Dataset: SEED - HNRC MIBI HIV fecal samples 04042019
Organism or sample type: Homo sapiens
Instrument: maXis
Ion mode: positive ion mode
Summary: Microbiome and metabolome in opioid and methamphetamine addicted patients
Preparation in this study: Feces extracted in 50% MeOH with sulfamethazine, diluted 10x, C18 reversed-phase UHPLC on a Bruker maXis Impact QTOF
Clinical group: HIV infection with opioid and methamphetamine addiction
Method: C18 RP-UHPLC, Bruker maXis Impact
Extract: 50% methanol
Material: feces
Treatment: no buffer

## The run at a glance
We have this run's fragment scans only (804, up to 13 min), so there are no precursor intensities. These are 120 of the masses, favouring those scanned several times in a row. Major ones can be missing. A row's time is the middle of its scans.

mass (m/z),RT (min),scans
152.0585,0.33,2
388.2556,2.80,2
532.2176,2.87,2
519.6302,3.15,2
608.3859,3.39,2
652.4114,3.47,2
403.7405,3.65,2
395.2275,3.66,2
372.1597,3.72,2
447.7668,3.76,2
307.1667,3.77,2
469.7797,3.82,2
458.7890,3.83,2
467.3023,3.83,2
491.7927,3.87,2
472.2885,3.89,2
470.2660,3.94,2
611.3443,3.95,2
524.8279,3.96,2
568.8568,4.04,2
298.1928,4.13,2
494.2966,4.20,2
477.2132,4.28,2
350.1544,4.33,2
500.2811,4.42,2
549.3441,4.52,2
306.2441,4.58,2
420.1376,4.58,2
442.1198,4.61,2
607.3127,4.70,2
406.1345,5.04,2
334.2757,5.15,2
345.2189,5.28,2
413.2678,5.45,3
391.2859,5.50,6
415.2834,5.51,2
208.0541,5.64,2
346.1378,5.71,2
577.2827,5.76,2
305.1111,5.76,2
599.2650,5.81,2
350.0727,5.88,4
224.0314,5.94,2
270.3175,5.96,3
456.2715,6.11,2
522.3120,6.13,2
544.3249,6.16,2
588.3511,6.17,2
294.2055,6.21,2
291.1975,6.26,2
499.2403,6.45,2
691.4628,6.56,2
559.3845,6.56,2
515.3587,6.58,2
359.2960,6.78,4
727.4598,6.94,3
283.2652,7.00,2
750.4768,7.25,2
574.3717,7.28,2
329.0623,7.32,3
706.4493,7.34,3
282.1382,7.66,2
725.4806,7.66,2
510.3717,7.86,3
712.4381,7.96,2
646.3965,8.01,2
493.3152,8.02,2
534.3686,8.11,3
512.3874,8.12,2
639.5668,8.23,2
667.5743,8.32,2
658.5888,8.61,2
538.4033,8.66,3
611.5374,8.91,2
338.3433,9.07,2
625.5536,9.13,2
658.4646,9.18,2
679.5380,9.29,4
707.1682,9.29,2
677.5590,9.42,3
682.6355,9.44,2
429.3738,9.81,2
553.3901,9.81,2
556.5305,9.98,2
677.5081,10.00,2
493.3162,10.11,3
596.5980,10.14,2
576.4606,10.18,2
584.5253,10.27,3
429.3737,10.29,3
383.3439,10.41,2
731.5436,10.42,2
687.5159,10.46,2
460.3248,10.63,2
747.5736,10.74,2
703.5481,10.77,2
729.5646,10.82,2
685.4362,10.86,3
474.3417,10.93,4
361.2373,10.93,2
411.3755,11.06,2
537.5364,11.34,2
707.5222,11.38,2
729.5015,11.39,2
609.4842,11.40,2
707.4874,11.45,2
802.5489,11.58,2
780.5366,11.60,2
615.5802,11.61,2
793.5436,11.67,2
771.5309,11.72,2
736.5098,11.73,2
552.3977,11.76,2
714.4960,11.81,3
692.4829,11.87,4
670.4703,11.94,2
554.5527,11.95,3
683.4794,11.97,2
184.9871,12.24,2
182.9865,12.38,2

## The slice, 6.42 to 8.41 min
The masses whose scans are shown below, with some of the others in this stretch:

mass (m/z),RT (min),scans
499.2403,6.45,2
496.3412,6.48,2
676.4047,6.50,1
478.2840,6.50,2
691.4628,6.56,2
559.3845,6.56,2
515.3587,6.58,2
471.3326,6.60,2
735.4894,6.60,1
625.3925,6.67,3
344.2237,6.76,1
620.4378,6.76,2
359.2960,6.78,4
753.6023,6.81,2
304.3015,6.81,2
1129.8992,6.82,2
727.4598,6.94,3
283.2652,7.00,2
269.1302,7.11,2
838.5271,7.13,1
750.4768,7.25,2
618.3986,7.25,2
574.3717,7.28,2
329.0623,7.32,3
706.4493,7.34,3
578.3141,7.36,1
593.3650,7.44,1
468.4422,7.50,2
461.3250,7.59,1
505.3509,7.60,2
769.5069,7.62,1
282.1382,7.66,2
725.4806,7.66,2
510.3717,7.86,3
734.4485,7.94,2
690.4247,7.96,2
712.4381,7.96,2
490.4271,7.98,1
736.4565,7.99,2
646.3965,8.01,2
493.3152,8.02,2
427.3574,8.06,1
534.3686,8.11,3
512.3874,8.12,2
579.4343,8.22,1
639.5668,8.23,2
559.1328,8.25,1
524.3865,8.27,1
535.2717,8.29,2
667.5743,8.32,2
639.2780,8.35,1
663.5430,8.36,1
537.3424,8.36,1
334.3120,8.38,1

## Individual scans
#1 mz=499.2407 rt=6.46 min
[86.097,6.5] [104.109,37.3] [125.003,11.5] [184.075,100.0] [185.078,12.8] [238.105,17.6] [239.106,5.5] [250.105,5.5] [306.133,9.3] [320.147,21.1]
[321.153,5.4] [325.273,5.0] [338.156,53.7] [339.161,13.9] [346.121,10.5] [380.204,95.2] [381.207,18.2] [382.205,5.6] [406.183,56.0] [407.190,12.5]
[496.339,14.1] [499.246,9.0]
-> Low-mass fragments fit 104.109 C5H14NO+, 86.097 C5H12N+.

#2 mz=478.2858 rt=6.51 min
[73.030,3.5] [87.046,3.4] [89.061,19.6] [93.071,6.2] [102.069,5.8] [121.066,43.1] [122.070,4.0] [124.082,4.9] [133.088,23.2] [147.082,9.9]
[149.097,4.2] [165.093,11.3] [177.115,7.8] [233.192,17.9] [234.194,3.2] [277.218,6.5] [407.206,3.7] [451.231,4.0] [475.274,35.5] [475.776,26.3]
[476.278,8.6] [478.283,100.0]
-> Low-mass fragments fit 93.071 C7H9+, 89.061 C4H9O2+, 87.046 C4H7O2+, 73.030 C3H5O2+.

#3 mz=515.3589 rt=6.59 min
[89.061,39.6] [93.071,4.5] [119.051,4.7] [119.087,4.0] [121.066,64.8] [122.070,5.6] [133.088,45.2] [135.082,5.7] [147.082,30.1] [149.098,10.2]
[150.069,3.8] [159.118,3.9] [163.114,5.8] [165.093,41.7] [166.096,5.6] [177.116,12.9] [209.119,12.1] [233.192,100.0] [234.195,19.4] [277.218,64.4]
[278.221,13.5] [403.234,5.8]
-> [M+H]+ of C28H50O8; best candidate, uncertain: CC(C)(C)CC(C)(C)c1ccc(OCCOCCOCCOCCOCCOCCOCCO)cc1. Estimated probability 0.65. Likely class: Benzene and substituted derivatives.
Fragment ions: 93.071 C7H9+ | 119.051 C8H7O+ | 119.087 C9H11+ | 121.066 C8H9O+ | 135.082 C9H11O+ | 147.082 C10H11O+ | 149.098 C10H13O+ | 163.114 C11H15O+ | 165.093 C10H13O2+ | 209.119 C12H17O3+ | 233.192 C16H25O+ | 277.218 C18H29O2+ | 403.234 C20H35O8+
Ranked candidates for C28H50O8 [M+H]+: CC(C)(C)CC(C)(C)c1ccc(OCCOCCOCCOCCOCCOCCOCCO)cc1 (65%) | CCCCCCCCc1ccc(OCCOCCOCCOCCOCCOCCOCCO)cc1 (3%) | something else (32%)

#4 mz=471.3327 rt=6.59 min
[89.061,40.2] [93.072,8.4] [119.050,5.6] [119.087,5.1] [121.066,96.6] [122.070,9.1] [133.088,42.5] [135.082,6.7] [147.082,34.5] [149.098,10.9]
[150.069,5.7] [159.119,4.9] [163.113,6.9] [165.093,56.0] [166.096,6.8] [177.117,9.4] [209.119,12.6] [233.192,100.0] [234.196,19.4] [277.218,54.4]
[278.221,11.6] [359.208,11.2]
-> [M+H]+ of C26H46O7; best candidate, uncertain: CC(C)(C)CC(C)(C)c1ccc(OCCOCCOCCOCCOCCOCCO)cc1. Estimated probability 0.64. Likely class: Benzene and substituted derivatives.
Fragment ions: 93.072 C7H9+ | 119.050 C8H7O+ | 119.087 C9H11+ | 121.066 C8H9O+ | 135.082 C9H11O+ | 147.082 C10H11O+ | 149.098 C10H13O+ | 159.119 C12H15+ | 163.113 C11H15O+ | 165.093 C10H13O2+ | 209.119 C12H17O3+ | 233.192 C16H25O+ | 277.218 C18H29O2+ | 359.208 C18H31O7+
Ranked candidates for C26H46O7 [M+H]+: CC(C)(C)CC(C)(C)c1ccc(OCCOCCOCCOCCOCCOCCO)cc1 (64%) | something else (36%)

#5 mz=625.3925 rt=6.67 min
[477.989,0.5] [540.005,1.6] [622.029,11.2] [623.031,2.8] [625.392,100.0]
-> Composition C32H58NaO10+; not identified further. This ion alone may not settle the call.

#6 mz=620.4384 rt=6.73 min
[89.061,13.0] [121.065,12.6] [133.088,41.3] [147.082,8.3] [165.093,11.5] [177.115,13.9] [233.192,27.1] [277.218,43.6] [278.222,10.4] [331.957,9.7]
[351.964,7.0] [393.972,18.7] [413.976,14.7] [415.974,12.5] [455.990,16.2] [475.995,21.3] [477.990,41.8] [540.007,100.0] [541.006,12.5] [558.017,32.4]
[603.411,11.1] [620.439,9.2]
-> C32H62NO10+; most likely C32H58O10 as [M+NH4]+. No structure assigned. Some main peaks are unassigned, so the spectrum may be mixed.

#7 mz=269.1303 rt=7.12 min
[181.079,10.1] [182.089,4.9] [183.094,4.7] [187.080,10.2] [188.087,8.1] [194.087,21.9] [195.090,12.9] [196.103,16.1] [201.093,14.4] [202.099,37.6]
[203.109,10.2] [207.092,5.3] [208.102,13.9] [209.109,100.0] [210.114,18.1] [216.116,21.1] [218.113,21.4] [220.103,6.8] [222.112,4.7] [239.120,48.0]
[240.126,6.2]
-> Neutral losses: CH2O to 239.120, C2H4O2 to 209.109. Candidate ion formulas, none certain: C16H17N2O2+ 0.43.

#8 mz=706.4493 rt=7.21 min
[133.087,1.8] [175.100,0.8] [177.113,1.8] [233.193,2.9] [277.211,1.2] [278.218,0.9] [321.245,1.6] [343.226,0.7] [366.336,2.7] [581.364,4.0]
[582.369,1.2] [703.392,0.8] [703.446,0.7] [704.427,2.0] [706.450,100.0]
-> Candidate ion formulas, none certain: C37H66NNaO8P+ 0.17.

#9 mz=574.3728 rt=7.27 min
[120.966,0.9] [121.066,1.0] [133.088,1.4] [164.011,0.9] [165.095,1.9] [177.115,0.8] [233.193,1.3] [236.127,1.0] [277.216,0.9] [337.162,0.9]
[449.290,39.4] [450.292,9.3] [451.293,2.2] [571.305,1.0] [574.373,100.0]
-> Candidate ion formulas, none certain: C28H52N3O9+ 0.17.

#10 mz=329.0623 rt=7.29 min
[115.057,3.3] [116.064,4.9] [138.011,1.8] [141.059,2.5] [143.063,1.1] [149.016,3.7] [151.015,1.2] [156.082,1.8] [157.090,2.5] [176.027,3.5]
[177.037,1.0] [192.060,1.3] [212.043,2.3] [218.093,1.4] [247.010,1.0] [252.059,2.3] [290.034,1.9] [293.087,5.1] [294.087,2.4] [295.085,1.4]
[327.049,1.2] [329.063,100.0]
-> Ion formula probably C18H15Cl2N2+. Estimated probability 0.61.
Fragment ions: 115.057 C9H7+ | 138.011 C7H5ClN+ | 149.016 C9H6Cl+ | 156.082 C11H10N+ | 176.027 C10H7ClN+ | 192.060 C11H11ClN+ | 247.010 C14H9Cl2+ | 252.059 C16H11ClN+ | 293.087 C18H14ClN2+ | 329.063 C18H15Cl2N2+ (precursor)

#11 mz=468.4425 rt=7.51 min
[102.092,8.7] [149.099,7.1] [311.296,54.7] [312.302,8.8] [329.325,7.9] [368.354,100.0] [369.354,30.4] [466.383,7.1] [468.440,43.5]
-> [M+H]+ of C29H57NO3; a weak lead is CCCCCCCCCCCCCCCCCC(=O)OCCN1C(C)(C)CC(O)CC1(C)C or something close to it. Estimated probability 0.62.
Fragment ions: 102.092 C5H12NO+ | 149.099 C10H13O+ | 311.296 C20H39O2+ | 368.354 C23H46NO2+ | 369.354 C27H45+ | 468.440 C29H58NO3+ (precursor)

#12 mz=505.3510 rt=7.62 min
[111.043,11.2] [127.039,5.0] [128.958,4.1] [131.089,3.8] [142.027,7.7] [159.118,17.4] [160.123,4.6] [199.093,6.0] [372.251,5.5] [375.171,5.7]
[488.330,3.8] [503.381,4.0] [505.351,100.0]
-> Ion formula probably C28H50NaO6+. A better scan would help confirm this. Estimated probability 0.72.
Fragment ions: 111.043 C4H8NaO2+ | 159.118 C12H15+ | 505.351 C28H50NaO6+ (precursor)

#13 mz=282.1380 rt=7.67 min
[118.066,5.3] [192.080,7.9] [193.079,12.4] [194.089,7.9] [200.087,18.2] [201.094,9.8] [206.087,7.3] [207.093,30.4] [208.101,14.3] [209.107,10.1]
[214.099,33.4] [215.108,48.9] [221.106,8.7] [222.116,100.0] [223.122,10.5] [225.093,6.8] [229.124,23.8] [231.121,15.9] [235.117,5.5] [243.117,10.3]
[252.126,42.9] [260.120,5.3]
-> Neutral losses: C2H4O2 to 222.116. Low-mass fragments fit 118.066 C8H8N+.

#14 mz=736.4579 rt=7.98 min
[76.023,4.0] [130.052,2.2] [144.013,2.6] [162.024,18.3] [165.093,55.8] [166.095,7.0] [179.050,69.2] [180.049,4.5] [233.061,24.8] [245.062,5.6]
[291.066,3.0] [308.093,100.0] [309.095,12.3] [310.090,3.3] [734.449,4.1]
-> C39H66N3O8S+; most likely C39H65N3O8S as [M+H]+. No structure assigned. Estimated probability 0.94.
Fragment ions: 76.023 C2H6NS+ | 162.024 C5H8NO3S+ | 165.093 C10H13O2+ | 180.049 C9H10NOS+

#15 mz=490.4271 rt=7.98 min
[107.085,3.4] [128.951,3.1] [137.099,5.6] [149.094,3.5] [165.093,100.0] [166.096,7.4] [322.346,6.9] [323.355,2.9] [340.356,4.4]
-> Composition C31H56NO3+; not identified further. A better scan would help confirm this. Estimated probability 0.90.
Fragment ions: 165.093 C10H13O2+
Ranked candidates for C31H52O3 [M+NH4]+: alpha-TOCHOPHERYL ACETATE, CC(=O)Oc1c(C)c(C)c2c(c1C)CCC(C)(CCCC(C)CCCC(C)CCCC(C)C)O2 (31%) | something else (69%)

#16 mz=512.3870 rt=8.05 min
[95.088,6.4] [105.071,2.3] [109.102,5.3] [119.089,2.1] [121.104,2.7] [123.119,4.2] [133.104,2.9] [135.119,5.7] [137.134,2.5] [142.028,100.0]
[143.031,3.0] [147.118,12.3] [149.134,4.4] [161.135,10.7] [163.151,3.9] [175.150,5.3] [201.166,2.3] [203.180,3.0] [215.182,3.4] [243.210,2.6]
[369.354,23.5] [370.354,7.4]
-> C29H55NO4P+; most likely C29H54NO4P as [M+H]+. No structure assigned. Estimated probability 0.79. Likely class: Steroids and steroid derivatives.
Fragment ions: 95.088 C7H11+ | 109.102 C8H13+ | 123.119 C9H15+ | 135.119 C10H15+ | 142.028 C2H9NO4P+ | 147.118 C11H15+ | 149.134 C11H17+ | 161.135 C12H17+ | 175.150 C13H19+ | 369.354 C27H45+
Ranked candidates for C29H54NO4P [M+H]+: CC(C)CCCC(C)C1CCC2C3CCC4CC(OP(=O)(O)OCCN)CCC4(C)C3CCC12C (in silico) (16%) | something else (84%)

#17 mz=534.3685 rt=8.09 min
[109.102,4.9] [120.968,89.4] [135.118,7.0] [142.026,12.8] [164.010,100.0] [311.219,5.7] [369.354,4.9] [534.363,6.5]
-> Comes out with scan 16, and the two masses fit one molecule, C29H54NO4P, as [M+H]+ there and [M+Na]+ here. That would make the ion C29H54NNaO4P+.
Fragment ions: 109.102 C8H13+ | 135.118 C10H15+ | 164.010 C2H8NNaO4P+
Ranked candidates for C29H54NO4P [M+Na]+: CC(C)CCCC(C)C1CCC2C3CCC4CC(OP(=O)(O)OCCN)CCC4(C)C3CCC12C (in silico) (21%) | something else (79%)

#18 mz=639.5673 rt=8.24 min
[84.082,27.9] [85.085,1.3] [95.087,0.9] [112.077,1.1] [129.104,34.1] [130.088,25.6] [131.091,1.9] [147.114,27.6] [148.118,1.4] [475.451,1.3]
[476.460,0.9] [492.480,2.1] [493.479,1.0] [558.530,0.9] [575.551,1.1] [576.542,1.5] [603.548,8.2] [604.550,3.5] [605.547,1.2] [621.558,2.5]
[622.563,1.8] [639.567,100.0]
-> C38H75N2O5+; most likely C38H74N2O5 as [M+H]+. No structure assigned. Estimated probability 0.95.
Fragment ions: 84.082 C5H10N+ | 129.104 C6H13N2O+ | 130.088 C6H12NO2+ | 147.114 C6H15N2O2+ | 492.480 C32H62NO2+ | 576.542 C37H70NO3+ | 603.548 C38H71N2O3+ | 621.558 C38H73N2O4+ | 639.567 C38H75N2O5+ (precursor)
Ranked candidates for C38H74N2O5 [M+H]+: NCCCCC(NC(=O)CCCCCCCCCCCCCCCCCCCCCCCCCCCCCCC(=O)O)C(=O)O (in silico) (7%) | CCCCCCCCCCCCCCCC(=O)OC(CCCCCCCCCCCCC)CC(=O)NC(CCCCN)C(=O)O (in silico) (6%) | something else (87%)

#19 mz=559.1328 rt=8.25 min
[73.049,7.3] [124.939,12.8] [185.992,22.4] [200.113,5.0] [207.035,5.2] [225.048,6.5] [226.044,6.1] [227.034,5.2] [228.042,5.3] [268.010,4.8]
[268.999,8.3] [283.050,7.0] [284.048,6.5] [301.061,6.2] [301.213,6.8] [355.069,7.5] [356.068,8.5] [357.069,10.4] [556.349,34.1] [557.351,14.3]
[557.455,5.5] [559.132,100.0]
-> Likely siloxane background ion. A better scan would help confirm this. Estimated probability 0.93.

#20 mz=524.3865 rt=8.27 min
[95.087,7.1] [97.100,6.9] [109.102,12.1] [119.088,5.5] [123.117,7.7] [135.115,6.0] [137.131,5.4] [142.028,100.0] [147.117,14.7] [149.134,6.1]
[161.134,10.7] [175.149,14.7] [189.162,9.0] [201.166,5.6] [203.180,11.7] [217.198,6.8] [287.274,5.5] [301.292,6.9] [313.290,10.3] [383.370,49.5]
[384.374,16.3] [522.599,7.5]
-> C30H55NO4P+; most likely C30H54NO4P as [M+H]+. No structure assigned. Estimated probability 0.87. Likely class: Steroids and steroid derivatives.
Fragment ions: 95.087 C7H11+ | 109.102 C8H13+ | 123.117 C9H15+ | 142.028 C2H9NO4P+ | 147.117 C11H15+ | 149.134 C11H17+ | 161.134 C12H17+ | 175.149 C13H19+ | 201.166 C15H21+ | 203.180 C15H23+ | 217.198 C16H25+ | 287.274 C21H35+ | 301.292 C22H37+ | 313.290 C23H37+ | 383.370 C28H47+
Ranked candidates for C30H54NO4P [M+H]+: CC(C)C(C)CCC(C)C1CCC2C3CC=C4CC(OP(=O)(O)OCCN)CCC4(C)C3CCC12C (in silico) (9%) | CC(C)CCCCC(C)C1CCC2C3CC=C4CC(OP(=O)(O)OCCN)CCC4(C)C3CCC12C (in silico) (4%) | something else (87%)

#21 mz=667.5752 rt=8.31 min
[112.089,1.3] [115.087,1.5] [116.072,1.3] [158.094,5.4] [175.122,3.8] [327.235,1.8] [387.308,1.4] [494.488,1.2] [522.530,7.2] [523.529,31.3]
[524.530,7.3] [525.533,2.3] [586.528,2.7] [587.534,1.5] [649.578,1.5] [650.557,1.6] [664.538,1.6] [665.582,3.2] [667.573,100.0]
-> Likely inorganic or metal-containing ion. Estimated probability 0.80.

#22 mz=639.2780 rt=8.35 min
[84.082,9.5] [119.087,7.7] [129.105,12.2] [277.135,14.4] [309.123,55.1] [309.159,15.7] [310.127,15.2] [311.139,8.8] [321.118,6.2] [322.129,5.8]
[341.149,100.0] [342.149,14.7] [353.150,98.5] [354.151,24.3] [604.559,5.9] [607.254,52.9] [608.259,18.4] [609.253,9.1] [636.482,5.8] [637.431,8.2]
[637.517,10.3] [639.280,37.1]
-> Neutral losses: CH4O to 607.254. Low-mass fragments fit 119.087 C9H11+, 84.082 C5H10N+.

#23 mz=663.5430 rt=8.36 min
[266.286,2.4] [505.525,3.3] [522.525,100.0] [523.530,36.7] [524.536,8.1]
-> [M+H]+ of PE-Cer 34:0;O2, C36H75N2O6P. Estimated probability 0.96.
Fragment ions: 522.525 C34H68NO2+

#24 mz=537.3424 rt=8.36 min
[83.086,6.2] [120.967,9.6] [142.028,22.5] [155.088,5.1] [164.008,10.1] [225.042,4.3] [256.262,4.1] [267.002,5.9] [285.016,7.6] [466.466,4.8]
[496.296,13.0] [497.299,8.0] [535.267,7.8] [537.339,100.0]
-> Low-mass fragments fit 155.088 C12H11+, 83.086 C6H11+.

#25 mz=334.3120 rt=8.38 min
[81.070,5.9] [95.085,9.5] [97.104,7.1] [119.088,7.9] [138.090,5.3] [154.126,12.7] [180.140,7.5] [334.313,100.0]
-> Composition C22H40NO+; not identified further. A better scan would help confirm this.

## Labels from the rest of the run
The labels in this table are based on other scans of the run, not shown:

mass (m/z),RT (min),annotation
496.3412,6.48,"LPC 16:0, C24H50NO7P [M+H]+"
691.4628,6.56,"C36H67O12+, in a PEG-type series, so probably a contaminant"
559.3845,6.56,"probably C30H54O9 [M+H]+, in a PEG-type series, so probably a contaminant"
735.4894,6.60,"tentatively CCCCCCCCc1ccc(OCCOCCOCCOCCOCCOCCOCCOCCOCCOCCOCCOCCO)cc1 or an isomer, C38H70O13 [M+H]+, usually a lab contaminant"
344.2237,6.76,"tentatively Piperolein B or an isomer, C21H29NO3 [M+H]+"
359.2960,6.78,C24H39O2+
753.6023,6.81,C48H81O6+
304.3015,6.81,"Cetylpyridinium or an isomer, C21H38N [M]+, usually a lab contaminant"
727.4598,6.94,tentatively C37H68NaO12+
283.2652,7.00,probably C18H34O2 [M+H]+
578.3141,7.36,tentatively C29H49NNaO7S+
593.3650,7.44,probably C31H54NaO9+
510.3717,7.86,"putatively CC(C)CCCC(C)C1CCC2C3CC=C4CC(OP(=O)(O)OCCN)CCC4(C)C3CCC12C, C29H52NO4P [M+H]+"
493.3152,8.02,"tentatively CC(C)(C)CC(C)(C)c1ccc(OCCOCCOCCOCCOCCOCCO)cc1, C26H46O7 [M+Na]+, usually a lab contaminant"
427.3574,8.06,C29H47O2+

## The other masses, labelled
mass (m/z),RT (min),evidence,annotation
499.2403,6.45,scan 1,unassigned
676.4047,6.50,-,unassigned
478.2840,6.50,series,"likely an ethoxylated polymer, one of a series 44.026 Da apart in neutral mass"
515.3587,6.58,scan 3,"tentatively CC(C)(C)CC(C)(C)c1ccc(OCCOCCOCCOCCOCCOCCOCCO)cc1, C28H50O8 [M+H]+, usually a lab contaminant"
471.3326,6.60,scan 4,"tentatively CC(C)(C)CC(C)(C)c1ccc(OCCOCCOCCOCCOCCOCCO)cc1, C26H46O7 [M+H]+, usually a lab contaminant"
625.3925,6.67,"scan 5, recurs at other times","probably C32H58NaO10+ (perhaps background, or a peak's tail)"
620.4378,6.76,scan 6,probably C32H58O10 [M+NH4]+ (the spectrum may be mixed)
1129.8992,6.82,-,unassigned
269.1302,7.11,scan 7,unassigned
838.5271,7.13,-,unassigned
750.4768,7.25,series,"likely an ethoxylated polymer, one of a series 44.026 Da apart in neutral mass"
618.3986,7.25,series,"likely an ethoxylated polymer, one of a series 44.026 Da apart in neutral mass"
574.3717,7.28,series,"likely an ethoxylated polymer, one of a series 44.026 Da apart in neutral mass"
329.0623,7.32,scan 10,tentatively C18H15Cl2N2+
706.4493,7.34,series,"likely an ethoxylated polymer, one of a series 44.026 Da apart in neutral mass"
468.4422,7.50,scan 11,"tentatively CCCCCCCCCCCCCCCCCC(=O)OCCN1C(C)(C)CC(O)CC1(C)C or an isomer, C29H57NO3 [M+H]+, usually a lab contaminant"
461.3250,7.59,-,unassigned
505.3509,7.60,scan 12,tentatively C28H50NaO6+
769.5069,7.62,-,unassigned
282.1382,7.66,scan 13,unassigned
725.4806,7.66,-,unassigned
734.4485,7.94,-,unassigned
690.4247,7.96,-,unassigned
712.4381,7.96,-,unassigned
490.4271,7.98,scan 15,probably C31H56NO3+
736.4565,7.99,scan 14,probably C39H65N3O8S [M+H]+
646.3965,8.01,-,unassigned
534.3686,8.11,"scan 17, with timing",probably [M+Na]+ of the molecule that gives 512.3874 (C29H54NO4P)
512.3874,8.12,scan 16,probably C29H54NO4P [M+H]+
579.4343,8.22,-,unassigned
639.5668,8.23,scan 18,probably C38H74N2O5 [M+H]+
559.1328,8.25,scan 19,probably a siloxane background ion
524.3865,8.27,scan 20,probably C30H54NO4P [M+H]+
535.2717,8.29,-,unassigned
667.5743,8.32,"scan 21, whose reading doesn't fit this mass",unassigned
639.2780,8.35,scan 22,unassigned
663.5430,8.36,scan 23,"PE-Cer 34:0;O2, C36H75N2O6P [M+H]+"
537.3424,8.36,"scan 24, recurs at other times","unassigned (perhaps background, or a peak's tail)"
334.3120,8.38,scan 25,probably C22H40NO+

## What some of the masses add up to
- At 8.12 min, 2 masses probably come from one molecule, C29H54NO4P: 512.3874 [M+H]+ and 534.3686 [M+Na]+.